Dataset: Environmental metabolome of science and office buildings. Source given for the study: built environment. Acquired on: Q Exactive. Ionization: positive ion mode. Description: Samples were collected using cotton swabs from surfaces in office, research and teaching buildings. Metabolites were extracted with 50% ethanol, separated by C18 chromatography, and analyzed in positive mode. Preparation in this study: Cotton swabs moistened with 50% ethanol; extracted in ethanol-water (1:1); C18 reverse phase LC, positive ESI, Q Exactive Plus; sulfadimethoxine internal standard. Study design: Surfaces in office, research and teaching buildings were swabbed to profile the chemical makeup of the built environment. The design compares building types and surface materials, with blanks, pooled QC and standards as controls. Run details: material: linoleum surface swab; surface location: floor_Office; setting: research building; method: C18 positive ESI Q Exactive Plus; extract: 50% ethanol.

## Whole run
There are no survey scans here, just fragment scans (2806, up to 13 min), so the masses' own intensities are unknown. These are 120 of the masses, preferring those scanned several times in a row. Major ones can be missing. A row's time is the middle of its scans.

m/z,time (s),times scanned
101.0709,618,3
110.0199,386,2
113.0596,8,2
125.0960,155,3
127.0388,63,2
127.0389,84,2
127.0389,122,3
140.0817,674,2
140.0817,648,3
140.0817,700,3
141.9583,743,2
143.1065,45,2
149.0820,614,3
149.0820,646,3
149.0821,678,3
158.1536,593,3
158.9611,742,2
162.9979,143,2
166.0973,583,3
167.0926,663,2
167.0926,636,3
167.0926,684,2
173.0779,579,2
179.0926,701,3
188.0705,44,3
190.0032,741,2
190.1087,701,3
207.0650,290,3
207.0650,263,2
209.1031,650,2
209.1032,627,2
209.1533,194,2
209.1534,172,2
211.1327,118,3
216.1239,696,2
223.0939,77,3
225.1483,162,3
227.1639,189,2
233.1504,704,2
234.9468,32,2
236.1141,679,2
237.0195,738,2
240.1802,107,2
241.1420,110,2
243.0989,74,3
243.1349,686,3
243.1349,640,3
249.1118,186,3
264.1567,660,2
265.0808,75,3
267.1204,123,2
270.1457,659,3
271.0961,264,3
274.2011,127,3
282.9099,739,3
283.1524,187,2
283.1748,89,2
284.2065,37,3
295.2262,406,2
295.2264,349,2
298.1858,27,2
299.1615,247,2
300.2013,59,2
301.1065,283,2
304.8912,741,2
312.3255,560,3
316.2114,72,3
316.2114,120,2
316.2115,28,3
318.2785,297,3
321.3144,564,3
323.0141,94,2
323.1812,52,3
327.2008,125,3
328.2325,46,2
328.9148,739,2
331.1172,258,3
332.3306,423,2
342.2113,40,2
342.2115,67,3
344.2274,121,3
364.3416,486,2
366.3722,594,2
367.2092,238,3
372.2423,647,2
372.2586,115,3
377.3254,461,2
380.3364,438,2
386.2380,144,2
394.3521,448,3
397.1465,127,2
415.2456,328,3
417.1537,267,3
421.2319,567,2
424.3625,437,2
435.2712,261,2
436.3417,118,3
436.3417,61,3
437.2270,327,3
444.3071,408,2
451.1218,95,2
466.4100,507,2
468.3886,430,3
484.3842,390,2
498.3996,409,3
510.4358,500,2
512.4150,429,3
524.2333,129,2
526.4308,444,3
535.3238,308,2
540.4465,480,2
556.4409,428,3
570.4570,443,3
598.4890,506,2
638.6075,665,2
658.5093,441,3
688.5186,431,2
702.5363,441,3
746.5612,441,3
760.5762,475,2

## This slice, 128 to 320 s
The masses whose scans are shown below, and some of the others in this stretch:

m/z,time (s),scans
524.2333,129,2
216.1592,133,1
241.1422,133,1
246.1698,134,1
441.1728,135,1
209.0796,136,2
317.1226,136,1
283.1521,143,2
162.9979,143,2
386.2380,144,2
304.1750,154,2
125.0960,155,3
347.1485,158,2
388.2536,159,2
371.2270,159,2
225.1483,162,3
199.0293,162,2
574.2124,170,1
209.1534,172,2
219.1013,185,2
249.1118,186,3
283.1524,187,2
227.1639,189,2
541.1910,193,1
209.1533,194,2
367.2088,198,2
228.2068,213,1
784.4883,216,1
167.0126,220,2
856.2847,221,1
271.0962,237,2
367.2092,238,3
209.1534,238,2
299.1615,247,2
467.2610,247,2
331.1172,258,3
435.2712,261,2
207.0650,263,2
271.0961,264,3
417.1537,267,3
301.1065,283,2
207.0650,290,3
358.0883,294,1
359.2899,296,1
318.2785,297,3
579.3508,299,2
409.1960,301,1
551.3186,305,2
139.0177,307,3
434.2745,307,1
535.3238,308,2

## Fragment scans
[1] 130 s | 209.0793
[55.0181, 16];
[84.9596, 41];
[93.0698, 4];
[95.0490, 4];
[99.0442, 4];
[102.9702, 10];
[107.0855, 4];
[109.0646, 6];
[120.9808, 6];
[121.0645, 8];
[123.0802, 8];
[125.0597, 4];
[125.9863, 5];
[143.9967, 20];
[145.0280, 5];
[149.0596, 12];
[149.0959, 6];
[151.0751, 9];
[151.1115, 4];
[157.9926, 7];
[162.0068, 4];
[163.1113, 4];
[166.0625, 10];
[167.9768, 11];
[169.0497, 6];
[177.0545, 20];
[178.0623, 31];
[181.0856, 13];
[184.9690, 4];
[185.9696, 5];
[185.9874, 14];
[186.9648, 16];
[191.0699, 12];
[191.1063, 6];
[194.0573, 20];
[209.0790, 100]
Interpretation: By mass alone: 169.0497 C8H9O4+, 149.0959 C10H13O+, 125.0597 C7H9O2+, 123.0802 C8H11O+, 121.0645 C8H9O+, 109.0646 C7H9O+, 107.0855 C8H11+, 99.0442 C5H7O2+, 95.0490 C6H7O+, 93.0698 C7H9+, 55.0181 C3H3O+. No formula scored well. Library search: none.

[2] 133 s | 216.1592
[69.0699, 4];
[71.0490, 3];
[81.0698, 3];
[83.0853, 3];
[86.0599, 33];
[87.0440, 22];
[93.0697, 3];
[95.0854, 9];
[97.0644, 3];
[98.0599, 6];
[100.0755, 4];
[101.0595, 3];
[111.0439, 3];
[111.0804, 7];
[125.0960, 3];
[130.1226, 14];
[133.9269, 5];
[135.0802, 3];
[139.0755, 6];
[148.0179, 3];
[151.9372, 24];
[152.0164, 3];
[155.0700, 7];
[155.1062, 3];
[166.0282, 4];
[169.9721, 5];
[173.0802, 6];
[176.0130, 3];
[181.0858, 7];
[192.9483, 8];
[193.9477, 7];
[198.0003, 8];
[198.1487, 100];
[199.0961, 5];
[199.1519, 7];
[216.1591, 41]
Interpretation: C11H22NO3+; most likely C11H21NO3 as [M+H]+. No structure assigned. Confidence 0.86.
Fragment ions: 86.0599: C4H8NO+; 87.0440: C4H7O2+; 95.0854: C7H11+; 98.0599: C5H8NO+; 111.0804: C7H11O+; 130.1226: C7H16NO+; 139.0755: C8H11O2+; 198.1487: C11H20NO2+; 216.1591: C11H22NO3+ precursor

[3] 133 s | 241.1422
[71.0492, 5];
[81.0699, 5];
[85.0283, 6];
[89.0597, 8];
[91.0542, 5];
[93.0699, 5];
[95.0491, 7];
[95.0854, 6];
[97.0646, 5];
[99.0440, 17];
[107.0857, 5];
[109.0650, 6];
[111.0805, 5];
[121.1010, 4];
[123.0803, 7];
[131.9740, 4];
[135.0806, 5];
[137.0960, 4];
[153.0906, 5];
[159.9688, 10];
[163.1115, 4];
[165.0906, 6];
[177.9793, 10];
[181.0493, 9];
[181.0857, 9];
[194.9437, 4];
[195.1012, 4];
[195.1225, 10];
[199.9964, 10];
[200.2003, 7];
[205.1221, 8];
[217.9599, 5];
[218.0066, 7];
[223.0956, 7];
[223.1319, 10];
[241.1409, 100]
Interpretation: Neutral losses: H2O to 223.1319, 2 H2O to 205.1221, C2H6O to 195.1012, C6H10O4 to 95.0854. By mass alone: 163.1115 C11H15O+, 137.0960 C9H13O+, 135.0806 C9H11O+, 123.0803 C8H11O+, 121.1010 C9H13+, 111.0805 C7H11O+, 109.0650 C7H9O+, 107.0857 C8H11+, 99.0440 C5H7O2+, 97.0646 C6H9O+, 95.0854 C7H11+, 95.0491 C6H7O+, 93.0699 C7H9+, 91.0542 C7H7+, 89.0597 C4H9O2+, 85.0283 C4H5O2+, 81.0699 C6H9+, 71.0492 C4H7O+. No formula scored well. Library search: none.

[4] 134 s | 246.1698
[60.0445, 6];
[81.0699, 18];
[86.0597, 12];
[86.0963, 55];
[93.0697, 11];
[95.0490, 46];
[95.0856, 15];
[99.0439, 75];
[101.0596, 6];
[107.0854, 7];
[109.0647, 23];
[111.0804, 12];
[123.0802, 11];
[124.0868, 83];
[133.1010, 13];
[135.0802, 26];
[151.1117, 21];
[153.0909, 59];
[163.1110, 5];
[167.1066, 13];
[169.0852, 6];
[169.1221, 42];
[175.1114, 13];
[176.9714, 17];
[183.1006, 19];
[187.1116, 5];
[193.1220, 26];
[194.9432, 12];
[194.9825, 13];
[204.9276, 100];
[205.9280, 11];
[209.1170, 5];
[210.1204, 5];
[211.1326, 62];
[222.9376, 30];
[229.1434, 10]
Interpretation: Composition C12H24NO4+; not identified further. Confidence 1.00.
Fragment ions: 81.0699: C6H9+; 93.0697: C7H9+; 95.0490: C6H7O+; 95.0856: C7H11+; 99.0439: C5H7O2+; 101.0596: C5H9O2+; 107.0854: C8H11+; 109.0647: C7H9O+; 111.0804: C7H11O+; 123.0802: C8H11O+; 133.1010: C10H13+; 135.0802: C9H11O+; 151.1117: C10H15O+; 153.0909: C9H13O2+; 163.1110: C11H15O+; 167.1066: C10H15O2+; 169.0852: C9H13O3+; 169.1221: C10H17O2+; 175.1114: C12H15O+; 183.1006: C10H15O3+; 193.1220: C12H17O2+; 211.1326: C12H19O3+; 229.1434: C12H21O4+

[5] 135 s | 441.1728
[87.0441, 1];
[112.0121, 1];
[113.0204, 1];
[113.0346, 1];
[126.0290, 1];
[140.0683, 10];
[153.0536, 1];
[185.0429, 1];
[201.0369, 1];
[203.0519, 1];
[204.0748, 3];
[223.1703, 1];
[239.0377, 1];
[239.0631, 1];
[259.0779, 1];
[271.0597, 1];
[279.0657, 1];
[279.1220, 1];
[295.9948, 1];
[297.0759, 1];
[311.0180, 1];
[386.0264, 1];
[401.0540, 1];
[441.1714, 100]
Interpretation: Composition C19H30NaO10+; not identified further.

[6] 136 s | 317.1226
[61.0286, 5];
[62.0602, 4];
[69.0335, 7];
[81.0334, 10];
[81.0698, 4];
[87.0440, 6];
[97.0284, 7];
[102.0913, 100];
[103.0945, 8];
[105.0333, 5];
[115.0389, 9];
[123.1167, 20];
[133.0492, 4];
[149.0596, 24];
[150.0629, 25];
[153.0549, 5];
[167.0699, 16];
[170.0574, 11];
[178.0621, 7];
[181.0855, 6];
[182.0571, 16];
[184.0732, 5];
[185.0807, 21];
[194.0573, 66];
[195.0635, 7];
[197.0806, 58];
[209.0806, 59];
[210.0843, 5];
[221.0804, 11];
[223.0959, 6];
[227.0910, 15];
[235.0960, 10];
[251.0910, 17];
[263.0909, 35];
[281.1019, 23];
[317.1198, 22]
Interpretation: C14H21O8+; most likely C14H20O8 as [M+H]+. No structure assigned. Confidence 0.96.
Fragment ions: 61.0286: C2H5O2+; 69.0335: C4H5O+; 81.0334: C5H5O+; 81.0698: C6H9+; 87.0440: C4H7O2+; 97.0284: C5H5O2+; 105.0333: C7H5O+; 115.0389: C5H7O3+; 123.1167: C9H15+; 133.0492: C5H9O4+; 149.0596: C9H9O2+; 153.0549: C8H9O3+; 167.0699: C9H11O3+; 170.0574: C8H10O4+•; 181.0855: C10H13O3+; 182.0571: C9H10O4+•; 185.0807: C9H13O4+; 194.0573: C10H10O4+•; 197.0806: C10H13O4+; 209.0806: C11H13O4+; 221.0804: C12H13O4+; 223.0959: C12H15O4+; 227.0910: C11H15O5+; 235.0960: C13H15O4+; 251.0910: C13H15O5+; 263.0909: C14H15O5+; 281.1019: C14H17O6+; 317.1198: C14H21O8+ precursor

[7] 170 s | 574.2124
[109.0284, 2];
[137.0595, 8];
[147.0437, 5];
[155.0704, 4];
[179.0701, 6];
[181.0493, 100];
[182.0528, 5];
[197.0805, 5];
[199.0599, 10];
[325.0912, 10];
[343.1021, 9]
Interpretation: C25H36NO14+; most likely C25H32O14 as [M+NH4]+. No structure assigned. Confidence 0.99.
Fragment ions: 137.0595: C8H9O2+; 147.0437: C9H7O2+; 179.0701: C10H11O3+; 181.0493: C9H9O4+; 197.0805: C10H13O4+; 199.0599: C9H11O5+; 325.0912: C15H17O8+; 343.1021: C15H19O9+

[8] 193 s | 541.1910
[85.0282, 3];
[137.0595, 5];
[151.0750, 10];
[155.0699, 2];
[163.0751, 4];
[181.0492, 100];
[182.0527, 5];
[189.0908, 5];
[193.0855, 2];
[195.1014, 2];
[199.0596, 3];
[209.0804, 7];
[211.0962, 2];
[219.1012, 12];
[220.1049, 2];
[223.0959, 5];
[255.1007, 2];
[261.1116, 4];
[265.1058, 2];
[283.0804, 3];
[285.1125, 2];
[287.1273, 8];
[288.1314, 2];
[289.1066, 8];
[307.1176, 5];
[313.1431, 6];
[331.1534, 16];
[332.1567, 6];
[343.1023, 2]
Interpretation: Level 4: C25H32O13 | [M+H]+.
Fragment ions: 137.0595: C8H9O2+; 151.0750: C9H11O2+; 163.0751: C10H11O2+; 181.0492: C9H9O4+; 189.0908: C12H13O2+; 209.0804: C11H13O4+; 219.1012: C13H15O3+; 223.0959: C12H15O4+; 287.1273: C17H19O4+; 289.1066: C16H17O5+; 307.1176: C16H19O6+; 313.1431: C19H21O4+; 331.1534: C19H23O5+

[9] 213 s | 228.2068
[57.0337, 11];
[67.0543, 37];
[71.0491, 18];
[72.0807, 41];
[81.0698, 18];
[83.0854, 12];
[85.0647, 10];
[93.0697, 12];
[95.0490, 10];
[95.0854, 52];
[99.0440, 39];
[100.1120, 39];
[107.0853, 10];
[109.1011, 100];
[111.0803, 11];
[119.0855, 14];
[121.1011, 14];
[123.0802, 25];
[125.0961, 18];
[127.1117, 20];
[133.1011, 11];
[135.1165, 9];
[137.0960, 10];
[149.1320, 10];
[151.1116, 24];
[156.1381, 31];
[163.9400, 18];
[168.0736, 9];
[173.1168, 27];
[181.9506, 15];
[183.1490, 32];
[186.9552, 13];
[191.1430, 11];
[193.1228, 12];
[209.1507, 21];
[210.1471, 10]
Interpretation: Best ion formula, uncertain: C12H26N3O+. The call may need more than this one scan. Confidence 0.71.
Fragment ions: 57.0337: C3H5O+; 67.0543: C5H7+; 71.0491: C4H7O+; 72.0807: C4H10N+; 81.0698: C6H9+; 83.0854: C6H11+; 85.0647: C5H9O+; 93.0697: C7H9+; 95.0490: C6H7O+; 95.0854: C7H11+; 100.1120: C6H14N+; 107.0853: C8H11+; 109.1011: C8H13+; 111.0803: C7H11O+; 119.0855: C9H11+; 121.1011: C9H13+; 123.0802: C8H11O+; 125.0961: C8H13O+; 127.1117: C8H15O+; 135.1165: C10H15+; 149.1320: C11H17+; 156.1381: C9H18NO+; 183.1490: C10H19N2O+

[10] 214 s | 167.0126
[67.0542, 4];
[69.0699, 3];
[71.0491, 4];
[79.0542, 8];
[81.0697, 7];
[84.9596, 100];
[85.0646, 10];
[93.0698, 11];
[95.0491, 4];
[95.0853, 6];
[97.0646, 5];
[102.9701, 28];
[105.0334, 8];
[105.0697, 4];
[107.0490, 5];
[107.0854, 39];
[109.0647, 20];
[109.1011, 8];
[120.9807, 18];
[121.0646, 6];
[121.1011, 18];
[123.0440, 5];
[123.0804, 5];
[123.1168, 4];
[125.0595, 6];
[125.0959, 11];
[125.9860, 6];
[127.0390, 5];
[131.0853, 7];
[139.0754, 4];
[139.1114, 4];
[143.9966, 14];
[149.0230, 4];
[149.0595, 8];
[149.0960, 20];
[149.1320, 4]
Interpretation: Reads as inorganic or metal-containing ion. A better scan would help confirm this. Confidence 0.78.

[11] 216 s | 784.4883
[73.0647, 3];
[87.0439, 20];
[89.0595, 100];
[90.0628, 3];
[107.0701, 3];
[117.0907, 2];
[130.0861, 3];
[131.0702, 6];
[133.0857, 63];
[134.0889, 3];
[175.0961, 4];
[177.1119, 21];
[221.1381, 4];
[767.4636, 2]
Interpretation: [M+NH4]+ of C34H70O18, probably HO-PEG17-OH, OCCOCCOCCOCCOCCOCCOCCOCCOCCOCCOCCOCCOCCOCCOCCOCCOCCO. Confidence 0.87. Likely class: Organooxygen compounds.
Fragment ions: 87.0439: C4H7O2+; 89.0595: C4H9O2+ (piece *CCOCCO); 131.0702: C6H11O3+; 133.0857: C6H13O3+ (piece *CCOCCOCCO); 177.1119: C8H17O4+ (piece *CCOCCOCCOCCO)
Ranked candidates for C34H70O18 [M+NH4]+: HO-PEG17-OH, OCCOCCOCCOCCOCCOCCOCCOCCOCCOCCOCCOCCOCCOCCOCCOCCOCCO 0.87; something else 0.13

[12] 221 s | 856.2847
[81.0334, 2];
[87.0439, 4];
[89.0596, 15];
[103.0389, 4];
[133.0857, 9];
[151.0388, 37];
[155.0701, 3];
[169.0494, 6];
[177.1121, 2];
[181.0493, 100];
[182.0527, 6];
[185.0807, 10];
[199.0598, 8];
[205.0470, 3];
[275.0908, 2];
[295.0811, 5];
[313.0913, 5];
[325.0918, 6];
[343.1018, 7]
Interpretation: C38H50NO21+; most likely C38H46O21 as [M+NH4]+. No structure assigned. Confidence 0.97. Likely class: Tannins.
Fragment ions: 87.0439: C4H7O2+; 89.0596: C4H9O2+; 133.0857: C6H13O3+; 151.0388: C8H7O3+; 169.0494: C8H9O4+; 181.0493: C9H9O4+; 185.0807: C9H13O4+; 199.0598: C9H11O5+; 295.0811: C14H15O7+; 313.0913: C14H17O8+; 325.0918: C15H17O8+; 343.1018: C15H19O9+
Ranked candidates for C38H46O21 [M+NH4]+: COc1cc(C(=O)OCC2OC(Oc3cc(OC)c(OC)c(OC)c3)C(O)C(O)C2O)ccc1OC1OC(COC(=O)c2cc(OC)c(O)c(OC)c2)C(O)C(O)C1O (in silico) 0.11; something else 0.89

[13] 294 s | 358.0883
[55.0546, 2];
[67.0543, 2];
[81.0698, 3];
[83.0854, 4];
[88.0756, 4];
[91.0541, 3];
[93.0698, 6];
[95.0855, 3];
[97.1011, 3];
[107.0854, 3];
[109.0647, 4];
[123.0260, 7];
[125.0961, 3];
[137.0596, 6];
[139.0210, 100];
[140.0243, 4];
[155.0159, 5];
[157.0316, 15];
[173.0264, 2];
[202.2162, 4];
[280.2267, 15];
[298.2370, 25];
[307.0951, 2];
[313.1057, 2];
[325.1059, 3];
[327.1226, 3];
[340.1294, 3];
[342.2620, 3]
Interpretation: By mass alone: 137.0596 C8H9O2+, 93.0698 C7H9+. Candidate ion formulas, none certain: C14H20N3O4S2+ 0.26. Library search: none.

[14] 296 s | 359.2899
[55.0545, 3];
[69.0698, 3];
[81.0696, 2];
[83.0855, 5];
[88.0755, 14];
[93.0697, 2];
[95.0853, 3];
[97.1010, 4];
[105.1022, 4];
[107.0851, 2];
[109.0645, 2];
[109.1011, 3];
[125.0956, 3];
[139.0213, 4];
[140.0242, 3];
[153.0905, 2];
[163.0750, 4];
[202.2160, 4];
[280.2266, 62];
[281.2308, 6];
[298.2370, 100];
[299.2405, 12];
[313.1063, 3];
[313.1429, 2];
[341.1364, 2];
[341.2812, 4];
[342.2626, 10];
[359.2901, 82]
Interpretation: C19H39N2O4+; most likely C19H38N2O4 as [M+H]+. No structure assigned. Confidence 0.96.
Fragment ions: 83.0855: C6H11+; 88.0755: C4H10NO+; 105.1022: C4H13N2O+; 202.2160: C12H28NO+; 280.2266: C17H30NO2+; 298.2370: C17H32NO3+; 342.2626: C19H36NO4+; 359.2901: C19H39N2O4+ precursor

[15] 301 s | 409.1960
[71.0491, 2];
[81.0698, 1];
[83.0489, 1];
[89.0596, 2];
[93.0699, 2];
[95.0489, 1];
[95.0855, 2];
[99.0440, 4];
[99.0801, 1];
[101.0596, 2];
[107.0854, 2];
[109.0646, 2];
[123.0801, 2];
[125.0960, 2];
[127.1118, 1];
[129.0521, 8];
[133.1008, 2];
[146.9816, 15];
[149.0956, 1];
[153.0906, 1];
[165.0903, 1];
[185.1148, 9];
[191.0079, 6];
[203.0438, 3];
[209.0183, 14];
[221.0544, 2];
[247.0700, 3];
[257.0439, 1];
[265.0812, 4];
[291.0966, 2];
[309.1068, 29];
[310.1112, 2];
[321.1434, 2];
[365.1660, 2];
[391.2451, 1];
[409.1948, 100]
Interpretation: C16H35NaO8P+; most likely C16H35O8P as [M+Na]+. No structure assigned. Confidence 0.94.
Fragment ions: 71.0491: C4H7O+; 81.0698: C6H9+; 83.0489: C5H7O+; 89.0596: C4H9O2+; 93.0699: C7H9+; 95.0489: C6H7O+; 95.0855: C7H11+; 99.0440: C5H7O2+; 99.0801: C6H11O+; 101.0596: C5H9O2+; 107.0854: C8H11+; 109.0646: C7H9O+; 123.0801: C8H11O+; 125.0960: C8H13O+; 127.1118: C8H15O+; 129.0521: C4H10NaO3+; 133.1008: C10H13+; 146.9816: C2H5NaO4P+; 149.0956: C10H13O+; 185.1148: C8H18NaO3+; 191.0079: C4H9NaO5P+; 203.0438: C6H13NaO4P+; 209.0183: C4H11NaO6P+; 221.0544: C6H15NaO5P+; 247.0700: C8H17NaO5P+; 265.0812: C8H19NaO6P+; 291.0966: C10H21NaO6P+; 309.1068: C10H23NaO7P+; 321.1434: C12H27NaO6P+; 409.1948: C16H35NaO8P+ precursor
Ranked candidates for C16H35O8P [M+Na]+: CCCCOCCOP(=O)(OCCOCCO)OCCOCCCC (in silico) 0.14; bis[2-(2-butoxyethoxy)ethyl] hydrogen phosphate, CCCCOCCOCCOP(=O)(O)OCCOCCOCCCC 0.03; something else 0.83

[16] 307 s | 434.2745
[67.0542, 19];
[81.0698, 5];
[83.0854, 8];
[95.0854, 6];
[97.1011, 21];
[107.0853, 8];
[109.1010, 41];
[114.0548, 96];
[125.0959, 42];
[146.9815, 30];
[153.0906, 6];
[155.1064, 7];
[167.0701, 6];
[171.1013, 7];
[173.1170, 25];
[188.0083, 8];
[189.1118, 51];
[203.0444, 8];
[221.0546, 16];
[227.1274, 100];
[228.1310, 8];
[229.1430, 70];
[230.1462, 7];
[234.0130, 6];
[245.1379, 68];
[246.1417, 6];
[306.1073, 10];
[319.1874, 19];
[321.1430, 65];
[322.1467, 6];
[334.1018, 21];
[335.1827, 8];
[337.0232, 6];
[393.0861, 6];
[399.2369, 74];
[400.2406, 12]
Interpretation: Composition C21H40NO8+; not identified further. Confidence 0.97.
Fragment ions: 67.0542: C5H7+; 81.0698: C6H9+; 83.0854: C6H11+; 95.0854: C7H11+; 97.1011: C7H13+; 107.0853: C8H11+; 109.1010: C8H13+; 125.0959: C8H13O+; 153.0906: C9H13O2+; 155.1064: C9H15O2+; 167.0701: C9H11O3+; 171.1013: C9H15O3+; 173.1170: C9H17O3+; 189.1118: C9H17O4+; 227.1274: C12H19O4+; 229.1430: C12H21O4+; 245.1379: C12H21O5+; 399.2369: C21H35O7+

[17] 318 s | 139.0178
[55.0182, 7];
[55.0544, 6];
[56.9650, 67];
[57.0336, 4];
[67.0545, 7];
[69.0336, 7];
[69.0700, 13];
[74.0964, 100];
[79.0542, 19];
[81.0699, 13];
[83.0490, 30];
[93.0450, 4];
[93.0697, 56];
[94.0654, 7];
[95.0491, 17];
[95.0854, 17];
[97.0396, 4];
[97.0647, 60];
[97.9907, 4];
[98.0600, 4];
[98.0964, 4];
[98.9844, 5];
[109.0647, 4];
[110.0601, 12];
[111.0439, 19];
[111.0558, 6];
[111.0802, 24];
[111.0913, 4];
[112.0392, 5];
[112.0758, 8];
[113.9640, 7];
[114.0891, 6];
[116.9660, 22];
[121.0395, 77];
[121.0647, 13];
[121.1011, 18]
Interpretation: By mass alone: 55.0544 C4H7+. No formula scored well. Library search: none.

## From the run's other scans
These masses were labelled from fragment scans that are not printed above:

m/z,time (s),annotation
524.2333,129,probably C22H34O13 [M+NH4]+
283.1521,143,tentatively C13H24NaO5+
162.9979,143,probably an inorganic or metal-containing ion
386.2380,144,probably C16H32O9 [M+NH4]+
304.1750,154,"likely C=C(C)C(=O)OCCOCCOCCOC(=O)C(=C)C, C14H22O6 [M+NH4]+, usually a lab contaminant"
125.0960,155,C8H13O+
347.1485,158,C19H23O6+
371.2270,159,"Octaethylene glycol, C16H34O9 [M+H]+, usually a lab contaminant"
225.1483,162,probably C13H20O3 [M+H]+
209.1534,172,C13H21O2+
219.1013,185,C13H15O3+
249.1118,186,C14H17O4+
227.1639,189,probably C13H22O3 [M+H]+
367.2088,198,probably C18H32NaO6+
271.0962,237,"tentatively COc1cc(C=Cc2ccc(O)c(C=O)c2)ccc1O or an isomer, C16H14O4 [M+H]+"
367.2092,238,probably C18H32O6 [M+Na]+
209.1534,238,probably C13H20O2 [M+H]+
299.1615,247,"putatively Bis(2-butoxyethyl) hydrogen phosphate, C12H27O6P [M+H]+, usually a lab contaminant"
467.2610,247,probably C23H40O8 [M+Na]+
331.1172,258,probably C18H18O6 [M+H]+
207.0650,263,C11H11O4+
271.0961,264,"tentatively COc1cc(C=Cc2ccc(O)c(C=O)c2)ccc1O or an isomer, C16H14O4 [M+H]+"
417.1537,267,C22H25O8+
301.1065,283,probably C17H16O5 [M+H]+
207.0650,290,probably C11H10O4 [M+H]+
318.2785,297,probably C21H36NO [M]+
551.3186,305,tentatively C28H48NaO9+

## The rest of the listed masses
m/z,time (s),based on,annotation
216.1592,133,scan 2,probably C11H21NO3 [M+H]+
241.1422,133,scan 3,unknown
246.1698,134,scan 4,C12H24NO4+
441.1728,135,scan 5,probably C19H30NaO10+
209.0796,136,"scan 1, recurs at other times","unknown (perhaps background, or a peak's tail)"
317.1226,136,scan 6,probably C14H20O8 [M+H]+
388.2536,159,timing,"probably [M+NH4]+ of the molecule that gives 371.2270 (Octaethylene glycol), usually a lab contaminant"
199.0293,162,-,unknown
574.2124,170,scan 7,probably C25H32O14 [M+NH4]+
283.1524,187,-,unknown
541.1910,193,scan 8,probably C25H32O13 [M+H]+
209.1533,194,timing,probably [M+H-H2O]+ of the molecule that gives 227.1639 (C13H22O3)
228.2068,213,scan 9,tentatively C12H26N3O+
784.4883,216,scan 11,"likely HO-PEG17-OH, C34H70O18 [M+NH4]+, usually a lab contaminant"
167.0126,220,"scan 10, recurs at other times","probably an inorganic or metal-containing ion (perhaps background, or a peak's tail)"
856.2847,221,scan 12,probably C38H46O21 [M+NH4]+
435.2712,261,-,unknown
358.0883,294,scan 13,unknown
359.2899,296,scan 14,probably C19H38N2O4 [M+H]+
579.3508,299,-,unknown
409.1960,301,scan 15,probably C16H35O8P [M+Na]+
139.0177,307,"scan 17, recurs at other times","unknown (perhaps background, or a peak's tail)"
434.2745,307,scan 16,C21H40NO8+
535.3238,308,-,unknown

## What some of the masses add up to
- At 159 s, 2 masses probably come from one molecule, Octaethylene glycol (C16H34O9), usually a lab contaminant: 371.2270 [M+H]+ and 388.2536 [M+NH4]+.
- At 189 s, 2 masses probably come from one molecule, C13H22O3: 227.1639 [M+H]+ and 209.1533 [M+H-H2O]+.